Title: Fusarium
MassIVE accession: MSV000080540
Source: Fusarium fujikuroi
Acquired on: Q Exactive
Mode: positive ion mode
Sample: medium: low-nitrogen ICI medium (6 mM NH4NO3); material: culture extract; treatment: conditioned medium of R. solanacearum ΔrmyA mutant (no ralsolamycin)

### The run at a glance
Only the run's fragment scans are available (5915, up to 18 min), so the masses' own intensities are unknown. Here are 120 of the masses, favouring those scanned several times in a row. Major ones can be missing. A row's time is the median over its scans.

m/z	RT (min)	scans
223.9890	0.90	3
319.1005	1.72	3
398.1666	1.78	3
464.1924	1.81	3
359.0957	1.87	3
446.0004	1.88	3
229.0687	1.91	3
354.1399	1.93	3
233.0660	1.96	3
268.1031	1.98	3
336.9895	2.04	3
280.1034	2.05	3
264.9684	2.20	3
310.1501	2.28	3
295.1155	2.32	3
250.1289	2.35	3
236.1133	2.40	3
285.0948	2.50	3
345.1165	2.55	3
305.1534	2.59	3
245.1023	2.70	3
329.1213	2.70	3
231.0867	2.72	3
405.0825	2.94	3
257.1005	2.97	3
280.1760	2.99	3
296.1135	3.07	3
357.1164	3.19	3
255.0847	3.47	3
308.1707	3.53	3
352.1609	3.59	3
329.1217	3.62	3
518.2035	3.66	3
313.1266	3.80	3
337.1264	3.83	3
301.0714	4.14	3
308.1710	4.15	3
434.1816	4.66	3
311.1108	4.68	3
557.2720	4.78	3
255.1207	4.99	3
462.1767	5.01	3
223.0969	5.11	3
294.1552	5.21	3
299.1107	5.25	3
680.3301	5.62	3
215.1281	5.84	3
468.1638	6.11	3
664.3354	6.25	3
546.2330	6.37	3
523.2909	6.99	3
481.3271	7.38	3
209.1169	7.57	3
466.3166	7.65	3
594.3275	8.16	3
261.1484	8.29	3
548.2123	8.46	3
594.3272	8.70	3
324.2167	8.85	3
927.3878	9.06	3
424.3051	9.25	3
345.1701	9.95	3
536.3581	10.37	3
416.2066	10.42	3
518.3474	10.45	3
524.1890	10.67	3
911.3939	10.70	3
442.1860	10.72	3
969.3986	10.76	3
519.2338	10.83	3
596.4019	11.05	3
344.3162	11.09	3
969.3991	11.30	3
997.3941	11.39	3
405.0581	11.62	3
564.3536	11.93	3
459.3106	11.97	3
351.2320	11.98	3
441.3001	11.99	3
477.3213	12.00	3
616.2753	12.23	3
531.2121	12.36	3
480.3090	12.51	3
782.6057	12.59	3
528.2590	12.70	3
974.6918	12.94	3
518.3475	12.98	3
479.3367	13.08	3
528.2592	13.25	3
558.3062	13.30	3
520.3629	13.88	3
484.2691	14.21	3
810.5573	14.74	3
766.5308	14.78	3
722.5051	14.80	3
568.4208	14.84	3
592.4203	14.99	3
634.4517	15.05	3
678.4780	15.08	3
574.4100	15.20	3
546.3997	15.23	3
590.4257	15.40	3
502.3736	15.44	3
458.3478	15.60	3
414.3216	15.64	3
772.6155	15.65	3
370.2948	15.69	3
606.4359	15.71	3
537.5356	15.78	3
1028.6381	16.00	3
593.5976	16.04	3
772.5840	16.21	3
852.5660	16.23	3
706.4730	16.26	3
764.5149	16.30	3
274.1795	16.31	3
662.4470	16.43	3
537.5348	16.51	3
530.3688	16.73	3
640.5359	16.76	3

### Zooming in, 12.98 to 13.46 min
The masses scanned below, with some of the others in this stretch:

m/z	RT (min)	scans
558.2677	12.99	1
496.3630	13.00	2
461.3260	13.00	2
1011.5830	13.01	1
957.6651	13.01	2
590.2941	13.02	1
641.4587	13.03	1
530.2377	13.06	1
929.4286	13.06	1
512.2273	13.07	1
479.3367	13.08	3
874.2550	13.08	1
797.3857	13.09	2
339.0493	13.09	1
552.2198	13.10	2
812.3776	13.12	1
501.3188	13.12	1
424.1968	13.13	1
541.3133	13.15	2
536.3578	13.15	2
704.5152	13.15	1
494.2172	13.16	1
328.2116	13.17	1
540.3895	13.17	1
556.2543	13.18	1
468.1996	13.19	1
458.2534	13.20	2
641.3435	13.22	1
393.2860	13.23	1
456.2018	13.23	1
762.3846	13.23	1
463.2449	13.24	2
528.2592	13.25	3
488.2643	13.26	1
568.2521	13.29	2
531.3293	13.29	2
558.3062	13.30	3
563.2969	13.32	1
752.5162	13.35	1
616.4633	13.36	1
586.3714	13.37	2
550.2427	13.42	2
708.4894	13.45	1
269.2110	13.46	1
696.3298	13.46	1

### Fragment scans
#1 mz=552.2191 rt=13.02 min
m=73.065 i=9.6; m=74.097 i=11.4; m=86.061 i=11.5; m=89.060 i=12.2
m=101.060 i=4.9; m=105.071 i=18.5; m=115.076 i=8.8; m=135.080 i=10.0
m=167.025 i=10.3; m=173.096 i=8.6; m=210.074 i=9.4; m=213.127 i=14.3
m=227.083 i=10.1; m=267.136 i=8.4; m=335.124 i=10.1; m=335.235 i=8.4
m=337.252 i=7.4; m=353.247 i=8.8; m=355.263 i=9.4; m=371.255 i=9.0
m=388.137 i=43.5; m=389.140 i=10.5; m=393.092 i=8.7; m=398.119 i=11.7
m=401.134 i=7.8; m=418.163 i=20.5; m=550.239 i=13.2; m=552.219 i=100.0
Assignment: By mass alone: 105.071 C8H9+, 89.060 C4H9O2+, 86.061 C4H8NO+, 74.097 C4H12N+, 73.065 C4H9O+.

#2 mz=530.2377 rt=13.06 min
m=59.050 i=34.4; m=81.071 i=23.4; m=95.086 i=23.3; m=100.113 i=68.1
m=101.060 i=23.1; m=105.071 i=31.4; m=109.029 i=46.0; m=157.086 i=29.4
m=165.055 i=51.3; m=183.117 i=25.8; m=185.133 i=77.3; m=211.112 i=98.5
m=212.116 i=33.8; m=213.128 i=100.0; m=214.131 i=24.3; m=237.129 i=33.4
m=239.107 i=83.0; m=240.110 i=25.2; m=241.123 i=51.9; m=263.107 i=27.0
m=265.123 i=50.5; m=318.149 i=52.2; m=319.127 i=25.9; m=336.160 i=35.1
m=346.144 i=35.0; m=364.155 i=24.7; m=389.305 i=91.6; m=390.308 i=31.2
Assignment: By mass alone: 109.029 C6H5O2+, 105.071 C8H9+, 100.113 C6H14N+, 95.086 C7H11+, 81.071 C6H9+.

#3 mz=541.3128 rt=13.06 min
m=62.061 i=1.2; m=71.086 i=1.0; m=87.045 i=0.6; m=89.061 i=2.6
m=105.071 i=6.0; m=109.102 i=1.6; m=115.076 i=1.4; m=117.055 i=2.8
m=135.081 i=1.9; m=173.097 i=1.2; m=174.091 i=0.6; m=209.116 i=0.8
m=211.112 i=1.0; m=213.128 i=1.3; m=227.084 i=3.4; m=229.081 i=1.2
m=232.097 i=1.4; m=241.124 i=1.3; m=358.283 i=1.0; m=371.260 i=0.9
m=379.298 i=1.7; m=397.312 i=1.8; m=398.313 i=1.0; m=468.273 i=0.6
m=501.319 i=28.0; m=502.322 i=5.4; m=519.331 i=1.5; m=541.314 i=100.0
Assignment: Likely formula C30H46O7 ([M+Na]+, ion C30H46NaO7+).
Structure candidates for C30H46O7 [M+Na]+, most likely first: Cucurbitacin F, CC(C)(O)C=CC(=O)C(C)(O)C1C(O)CC2(C)C3CC=C4C(CC(O)C(O)C4(C)C)C3(C)C(=O)CC12C: 0.16; Somalin, COC1CC(OC2CCC3(C)C(CCC4C3CCC3(C)C(C5=CC(=O)OC5)CCC43O)C2)OC(C)C1O: 0.03; none of these: 0.81

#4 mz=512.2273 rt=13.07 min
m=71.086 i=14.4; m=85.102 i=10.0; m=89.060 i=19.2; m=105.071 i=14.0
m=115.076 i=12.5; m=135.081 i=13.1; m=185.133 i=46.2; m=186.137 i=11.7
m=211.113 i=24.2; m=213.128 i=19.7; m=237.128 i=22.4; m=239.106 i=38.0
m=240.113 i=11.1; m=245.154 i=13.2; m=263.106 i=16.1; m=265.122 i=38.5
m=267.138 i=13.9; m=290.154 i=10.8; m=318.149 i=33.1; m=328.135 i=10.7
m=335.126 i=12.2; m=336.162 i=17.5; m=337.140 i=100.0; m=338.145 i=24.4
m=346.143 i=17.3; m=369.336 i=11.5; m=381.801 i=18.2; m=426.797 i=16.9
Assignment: By mass alone: 135.081 C9H11O+, 115.076 C6H11O2+, 105.071 C8H9+, 89.060 C4H9O2+, 71.086 C5H11+.

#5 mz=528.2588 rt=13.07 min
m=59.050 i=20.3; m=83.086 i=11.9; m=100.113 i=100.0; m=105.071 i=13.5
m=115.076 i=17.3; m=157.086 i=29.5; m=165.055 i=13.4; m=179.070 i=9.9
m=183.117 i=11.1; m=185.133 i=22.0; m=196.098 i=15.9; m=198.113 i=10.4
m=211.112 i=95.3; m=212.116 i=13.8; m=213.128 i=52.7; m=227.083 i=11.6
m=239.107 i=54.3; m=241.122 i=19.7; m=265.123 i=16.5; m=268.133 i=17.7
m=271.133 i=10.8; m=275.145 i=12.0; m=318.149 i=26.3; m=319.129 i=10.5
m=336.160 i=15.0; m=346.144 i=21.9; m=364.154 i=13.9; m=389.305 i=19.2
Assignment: Tentative composition C29H38NO8+. Another ion of the same compound would help confirm this.

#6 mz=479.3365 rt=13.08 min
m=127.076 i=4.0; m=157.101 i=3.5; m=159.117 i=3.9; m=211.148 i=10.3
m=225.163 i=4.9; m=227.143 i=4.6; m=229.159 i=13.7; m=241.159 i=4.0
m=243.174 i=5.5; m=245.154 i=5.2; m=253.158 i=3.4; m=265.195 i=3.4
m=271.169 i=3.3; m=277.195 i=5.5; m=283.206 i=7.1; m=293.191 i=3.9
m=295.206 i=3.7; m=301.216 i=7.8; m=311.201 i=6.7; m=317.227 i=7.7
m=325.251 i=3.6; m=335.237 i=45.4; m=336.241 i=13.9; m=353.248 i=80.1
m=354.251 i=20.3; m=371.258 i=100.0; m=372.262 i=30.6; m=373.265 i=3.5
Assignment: Likely formula C28H46O6 ([M+H]+, ion C28H47O6+). Much of the strong signal is not assigned to this ion.

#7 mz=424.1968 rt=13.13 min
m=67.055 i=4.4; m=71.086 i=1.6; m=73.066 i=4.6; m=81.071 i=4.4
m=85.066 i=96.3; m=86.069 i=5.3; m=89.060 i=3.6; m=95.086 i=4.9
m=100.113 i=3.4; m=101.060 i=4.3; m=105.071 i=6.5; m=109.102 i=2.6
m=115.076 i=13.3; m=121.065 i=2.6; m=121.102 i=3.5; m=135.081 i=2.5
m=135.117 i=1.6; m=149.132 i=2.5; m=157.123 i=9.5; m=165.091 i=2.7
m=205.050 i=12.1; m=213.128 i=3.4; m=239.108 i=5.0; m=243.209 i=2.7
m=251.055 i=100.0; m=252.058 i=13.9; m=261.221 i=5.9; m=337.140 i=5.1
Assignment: Ranked ion formulas (unconfirmed): C21H30NO8+ 0.49. By mass alone: 157.123 C9H17O2+, 115.076 C6H11O2+, 105.071 C8H9+, 85.066 C5H9O+.

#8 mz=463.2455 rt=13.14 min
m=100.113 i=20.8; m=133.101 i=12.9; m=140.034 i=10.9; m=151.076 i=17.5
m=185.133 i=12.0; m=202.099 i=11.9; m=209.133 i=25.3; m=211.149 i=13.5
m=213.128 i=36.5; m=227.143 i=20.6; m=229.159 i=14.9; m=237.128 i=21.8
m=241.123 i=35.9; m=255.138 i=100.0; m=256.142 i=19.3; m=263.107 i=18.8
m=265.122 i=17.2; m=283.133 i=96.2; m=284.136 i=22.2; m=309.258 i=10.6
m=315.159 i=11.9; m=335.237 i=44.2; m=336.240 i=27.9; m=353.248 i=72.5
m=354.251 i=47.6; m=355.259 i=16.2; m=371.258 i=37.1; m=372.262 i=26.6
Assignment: Tentative composition C24H35N2O7+.

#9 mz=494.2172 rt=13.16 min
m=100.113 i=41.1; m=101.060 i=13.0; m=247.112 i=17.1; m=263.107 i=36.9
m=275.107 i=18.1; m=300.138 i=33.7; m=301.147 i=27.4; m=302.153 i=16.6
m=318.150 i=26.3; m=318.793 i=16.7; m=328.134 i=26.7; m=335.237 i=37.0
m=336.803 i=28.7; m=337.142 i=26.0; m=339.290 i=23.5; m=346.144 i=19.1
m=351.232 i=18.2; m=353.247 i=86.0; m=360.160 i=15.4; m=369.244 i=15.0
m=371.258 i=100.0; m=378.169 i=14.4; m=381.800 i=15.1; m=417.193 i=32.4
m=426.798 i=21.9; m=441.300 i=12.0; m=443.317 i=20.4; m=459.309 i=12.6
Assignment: By mass alone: 101.060 C5H9O2+, 100.113 C6H14N+.

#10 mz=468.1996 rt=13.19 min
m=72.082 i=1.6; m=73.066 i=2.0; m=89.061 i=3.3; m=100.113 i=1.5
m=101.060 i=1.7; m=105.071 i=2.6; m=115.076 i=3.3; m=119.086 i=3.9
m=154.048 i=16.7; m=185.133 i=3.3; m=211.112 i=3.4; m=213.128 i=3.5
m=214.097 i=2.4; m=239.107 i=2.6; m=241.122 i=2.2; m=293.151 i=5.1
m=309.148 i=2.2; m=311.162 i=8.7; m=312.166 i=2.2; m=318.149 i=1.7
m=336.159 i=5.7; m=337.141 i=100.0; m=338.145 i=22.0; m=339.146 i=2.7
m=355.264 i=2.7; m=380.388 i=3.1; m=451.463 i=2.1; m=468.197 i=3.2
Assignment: Likely formula C24H31NO7 ([M+Na]+, ion C24H31NNaO7+).

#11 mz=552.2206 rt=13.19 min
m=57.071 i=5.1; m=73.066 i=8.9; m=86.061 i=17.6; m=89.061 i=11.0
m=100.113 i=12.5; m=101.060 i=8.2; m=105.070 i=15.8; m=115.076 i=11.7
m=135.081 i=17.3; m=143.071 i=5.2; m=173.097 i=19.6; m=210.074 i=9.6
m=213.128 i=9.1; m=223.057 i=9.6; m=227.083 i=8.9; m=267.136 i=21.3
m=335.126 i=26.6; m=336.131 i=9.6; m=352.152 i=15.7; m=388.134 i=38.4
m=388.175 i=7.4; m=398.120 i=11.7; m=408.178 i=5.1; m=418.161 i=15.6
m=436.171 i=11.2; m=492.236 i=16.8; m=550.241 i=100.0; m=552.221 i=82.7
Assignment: By mass alone: 135.081 C9H11O+, 115.076 C6H11O2+, 105.070 C8H9+, 100.113 C6H14N+, 86.061 C4H8NO+.

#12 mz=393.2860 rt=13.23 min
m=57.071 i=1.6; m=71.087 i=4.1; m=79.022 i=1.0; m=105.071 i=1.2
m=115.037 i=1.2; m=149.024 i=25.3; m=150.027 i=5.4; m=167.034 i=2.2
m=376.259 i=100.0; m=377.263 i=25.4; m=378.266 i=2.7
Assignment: Tentative composition C21H37N4O3+.
Structure candidates for C21H33N3O3 [M+NH4]+, most likely first: CC(C)(C)C(=O)Nc1cc(NC(=O)C(C)(C)C)cc(NC(=O)C(C)(C)C)c1: 0.25; none of these: 0.75

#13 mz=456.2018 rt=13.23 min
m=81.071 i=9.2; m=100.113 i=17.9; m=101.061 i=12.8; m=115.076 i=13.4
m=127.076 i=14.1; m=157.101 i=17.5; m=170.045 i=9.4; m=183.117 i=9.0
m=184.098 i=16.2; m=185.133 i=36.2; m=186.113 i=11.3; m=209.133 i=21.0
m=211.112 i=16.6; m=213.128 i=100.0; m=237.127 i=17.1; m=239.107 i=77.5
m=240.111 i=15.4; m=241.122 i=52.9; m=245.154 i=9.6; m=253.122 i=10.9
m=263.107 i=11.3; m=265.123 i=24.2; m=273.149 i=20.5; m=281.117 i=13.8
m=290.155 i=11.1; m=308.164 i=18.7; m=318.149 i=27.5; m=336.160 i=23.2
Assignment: Tentative composition C25H30NO7+. Another ion of the same compound would help confirm this.

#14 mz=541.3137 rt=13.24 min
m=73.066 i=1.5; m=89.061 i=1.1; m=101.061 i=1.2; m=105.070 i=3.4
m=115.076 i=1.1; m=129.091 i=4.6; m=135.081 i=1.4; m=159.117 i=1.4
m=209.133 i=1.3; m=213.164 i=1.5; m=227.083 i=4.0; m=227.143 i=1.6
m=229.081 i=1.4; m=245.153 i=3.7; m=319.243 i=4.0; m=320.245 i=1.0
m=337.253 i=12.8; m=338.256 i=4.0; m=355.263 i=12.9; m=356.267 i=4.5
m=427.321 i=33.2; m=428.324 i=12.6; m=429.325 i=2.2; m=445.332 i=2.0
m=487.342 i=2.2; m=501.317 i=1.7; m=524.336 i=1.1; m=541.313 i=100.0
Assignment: Tentative composition C30H46NaO7+. A better scan would help confirm this.
Structure candidates for C30H46O7 [M+Na]+, most likely first: Cucurbitacin F, CC(C)(O)C=CC(=O)C(C)(O)C1C(O)CC2(C)C3CC=C4C(CC(O)C(O)C4(C)C)C3(C)C(=O)CC12C: 0.11; none of these: 0.89

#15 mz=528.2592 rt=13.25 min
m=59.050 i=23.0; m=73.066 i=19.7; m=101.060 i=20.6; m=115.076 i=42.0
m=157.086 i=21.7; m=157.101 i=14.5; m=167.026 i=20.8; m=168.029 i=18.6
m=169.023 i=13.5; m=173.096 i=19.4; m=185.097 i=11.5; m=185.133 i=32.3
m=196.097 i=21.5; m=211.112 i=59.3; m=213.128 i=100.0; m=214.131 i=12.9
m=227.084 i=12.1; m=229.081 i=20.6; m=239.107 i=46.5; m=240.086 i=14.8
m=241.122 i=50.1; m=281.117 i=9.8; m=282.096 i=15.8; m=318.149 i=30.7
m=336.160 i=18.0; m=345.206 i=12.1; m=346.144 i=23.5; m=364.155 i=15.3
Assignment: Tentative composition C29H38NO8+. Another ion of the same compound would help confirm this.

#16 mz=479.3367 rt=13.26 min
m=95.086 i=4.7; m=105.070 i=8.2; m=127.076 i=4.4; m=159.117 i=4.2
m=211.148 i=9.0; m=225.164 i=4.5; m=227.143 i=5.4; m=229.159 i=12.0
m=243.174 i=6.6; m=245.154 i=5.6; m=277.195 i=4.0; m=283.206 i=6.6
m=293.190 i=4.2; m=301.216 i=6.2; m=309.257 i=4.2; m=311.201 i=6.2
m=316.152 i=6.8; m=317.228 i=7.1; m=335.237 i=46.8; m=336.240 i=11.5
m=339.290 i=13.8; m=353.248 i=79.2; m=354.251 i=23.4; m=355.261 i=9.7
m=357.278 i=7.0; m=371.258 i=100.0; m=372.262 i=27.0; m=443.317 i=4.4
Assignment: Likely formula C28H46O6 ([M+H]+, ion C28H47O6+). Much of the strong signal is not assigned to this ion.

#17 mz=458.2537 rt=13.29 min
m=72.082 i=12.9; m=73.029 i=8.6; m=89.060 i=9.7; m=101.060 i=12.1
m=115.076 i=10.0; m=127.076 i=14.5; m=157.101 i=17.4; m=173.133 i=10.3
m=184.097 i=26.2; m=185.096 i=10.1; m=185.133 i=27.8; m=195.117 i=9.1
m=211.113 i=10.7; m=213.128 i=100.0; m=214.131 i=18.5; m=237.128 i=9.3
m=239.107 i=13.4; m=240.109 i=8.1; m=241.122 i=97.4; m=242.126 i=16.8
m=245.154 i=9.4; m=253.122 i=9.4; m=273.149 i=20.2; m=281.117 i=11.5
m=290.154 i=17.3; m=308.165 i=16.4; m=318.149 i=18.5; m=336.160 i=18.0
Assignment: Tentative composition C26H36NO6+.

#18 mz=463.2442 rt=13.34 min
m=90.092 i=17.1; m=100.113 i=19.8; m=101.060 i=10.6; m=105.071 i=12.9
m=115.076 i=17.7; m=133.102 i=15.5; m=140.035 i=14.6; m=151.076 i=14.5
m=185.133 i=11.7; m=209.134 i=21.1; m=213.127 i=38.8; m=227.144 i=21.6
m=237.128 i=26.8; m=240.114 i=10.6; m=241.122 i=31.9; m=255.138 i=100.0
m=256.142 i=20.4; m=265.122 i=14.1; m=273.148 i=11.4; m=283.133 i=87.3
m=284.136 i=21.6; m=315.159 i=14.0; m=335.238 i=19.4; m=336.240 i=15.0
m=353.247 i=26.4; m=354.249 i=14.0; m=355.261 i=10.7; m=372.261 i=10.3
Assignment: Tentative composition C24H35N2O7+.

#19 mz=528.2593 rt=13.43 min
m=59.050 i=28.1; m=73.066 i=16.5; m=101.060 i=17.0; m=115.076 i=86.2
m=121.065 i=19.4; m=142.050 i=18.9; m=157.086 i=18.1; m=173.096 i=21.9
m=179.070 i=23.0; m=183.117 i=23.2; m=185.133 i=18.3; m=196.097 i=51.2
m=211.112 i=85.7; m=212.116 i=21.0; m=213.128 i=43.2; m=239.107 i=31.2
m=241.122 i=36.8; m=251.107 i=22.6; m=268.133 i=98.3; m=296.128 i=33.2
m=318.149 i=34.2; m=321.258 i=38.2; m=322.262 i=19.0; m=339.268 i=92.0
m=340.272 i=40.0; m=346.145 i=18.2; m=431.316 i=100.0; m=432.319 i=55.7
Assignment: Tentative composition C29H38NO8+. Another ion of the same compound would help confirm this.

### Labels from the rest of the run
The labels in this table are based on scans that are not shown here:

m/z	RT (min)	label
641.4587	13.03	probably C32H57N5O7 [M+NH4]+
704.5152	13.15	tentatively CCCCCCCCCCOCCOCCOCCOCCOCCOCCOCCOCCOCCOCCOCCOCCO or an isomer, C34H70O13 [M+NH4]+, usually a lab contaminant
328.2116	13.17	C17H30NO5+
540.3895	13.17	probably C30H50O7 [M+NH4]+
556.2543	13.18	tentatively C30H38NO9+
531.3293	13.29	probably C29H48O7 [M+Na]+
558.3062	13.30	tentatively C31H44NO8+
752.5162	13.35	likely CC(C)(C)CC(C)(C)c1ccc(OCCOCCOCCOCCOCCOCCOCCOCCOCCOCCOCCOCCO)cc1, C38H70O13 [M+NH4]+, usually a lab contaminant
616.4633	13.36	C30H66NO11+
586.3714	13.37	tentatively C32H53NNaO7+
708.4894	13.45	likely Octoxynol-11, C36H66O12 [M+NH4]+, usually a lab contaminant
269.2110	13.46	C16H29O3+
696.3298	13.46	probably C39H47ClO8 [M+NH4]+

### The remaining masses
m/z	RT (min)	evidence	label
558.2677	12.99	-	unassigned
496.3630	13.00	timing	probably [M+NH4]+ of the molecule that gives 479.3367 (C28H46O6)
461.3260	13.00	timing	probably [M+H-H2O]+ of the molecule that gives 479.3367 (C28H46O6)
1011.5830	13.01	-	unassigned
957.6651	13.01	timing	probably [2M+H]+ of the molecule that gives 479.3367 (C28H46O6)
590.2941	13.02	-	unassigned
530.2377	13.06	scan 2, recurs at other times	unassigned (perhaps background, or a peak's tail)
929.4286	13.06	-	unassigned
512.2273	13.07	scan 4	unassigned
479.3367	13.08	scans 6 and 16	probably C28H46O6 [M+H]+ (the spectrum may be mixed)
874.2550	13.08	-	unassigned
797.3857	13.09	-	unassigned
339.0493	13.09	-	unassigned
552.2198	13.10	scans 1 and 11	unassigned
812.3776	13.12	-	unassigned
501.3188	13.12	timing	probably [M+Na]+ of the molecule that gives 479.3367 (C28H46O6)
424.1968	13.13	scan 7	unassigned
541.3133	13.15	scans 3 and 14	probably C30H46O7 [M+Na]+
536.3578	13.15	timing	probably [M+NH4]+ of the molecule that gives 541.3133 (C30H46O7)
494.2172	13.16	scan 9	unassigned
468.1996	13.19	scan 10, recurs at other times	probably C24H31NO7 [M+Na]+ (perhaps background, or a peak's tail)
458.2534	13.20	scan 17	tentatively C26H36NO6+
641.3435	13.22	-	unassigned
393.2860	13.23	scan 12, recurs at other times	tentatively C21H37N4O3+ (perhaps background, or a peak's tail)
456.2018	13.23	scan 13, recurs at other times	tentatively C25H30NO7+ (perhaps background, or a peak's tail)
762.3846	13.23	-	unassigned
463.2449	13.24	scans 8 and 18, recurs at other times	tentatively C24H35N2O7+ (perhaps background, or a peak's tail)
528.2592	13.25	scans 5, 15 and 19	tentatively C29H38NO8+
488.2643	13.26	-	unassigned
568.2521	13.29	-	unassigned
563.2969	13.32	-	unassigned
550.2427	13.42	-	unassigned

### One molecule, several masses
- At 13.08 min, 5 masses probably come from one molecule, C28H46O6: 479.3367 [M+H]+, 501.3188 [M+Na]+, 496.3630 [M+NH4]+, 461.3260 [M+H-H2O]+ and 957.6651 [2M+H]+.
- At 13.15 min, 2 masses probably come from one molecule, C30H46O7: 541.3133 [M+Na]+ and 536.3578 [M+NH4]+.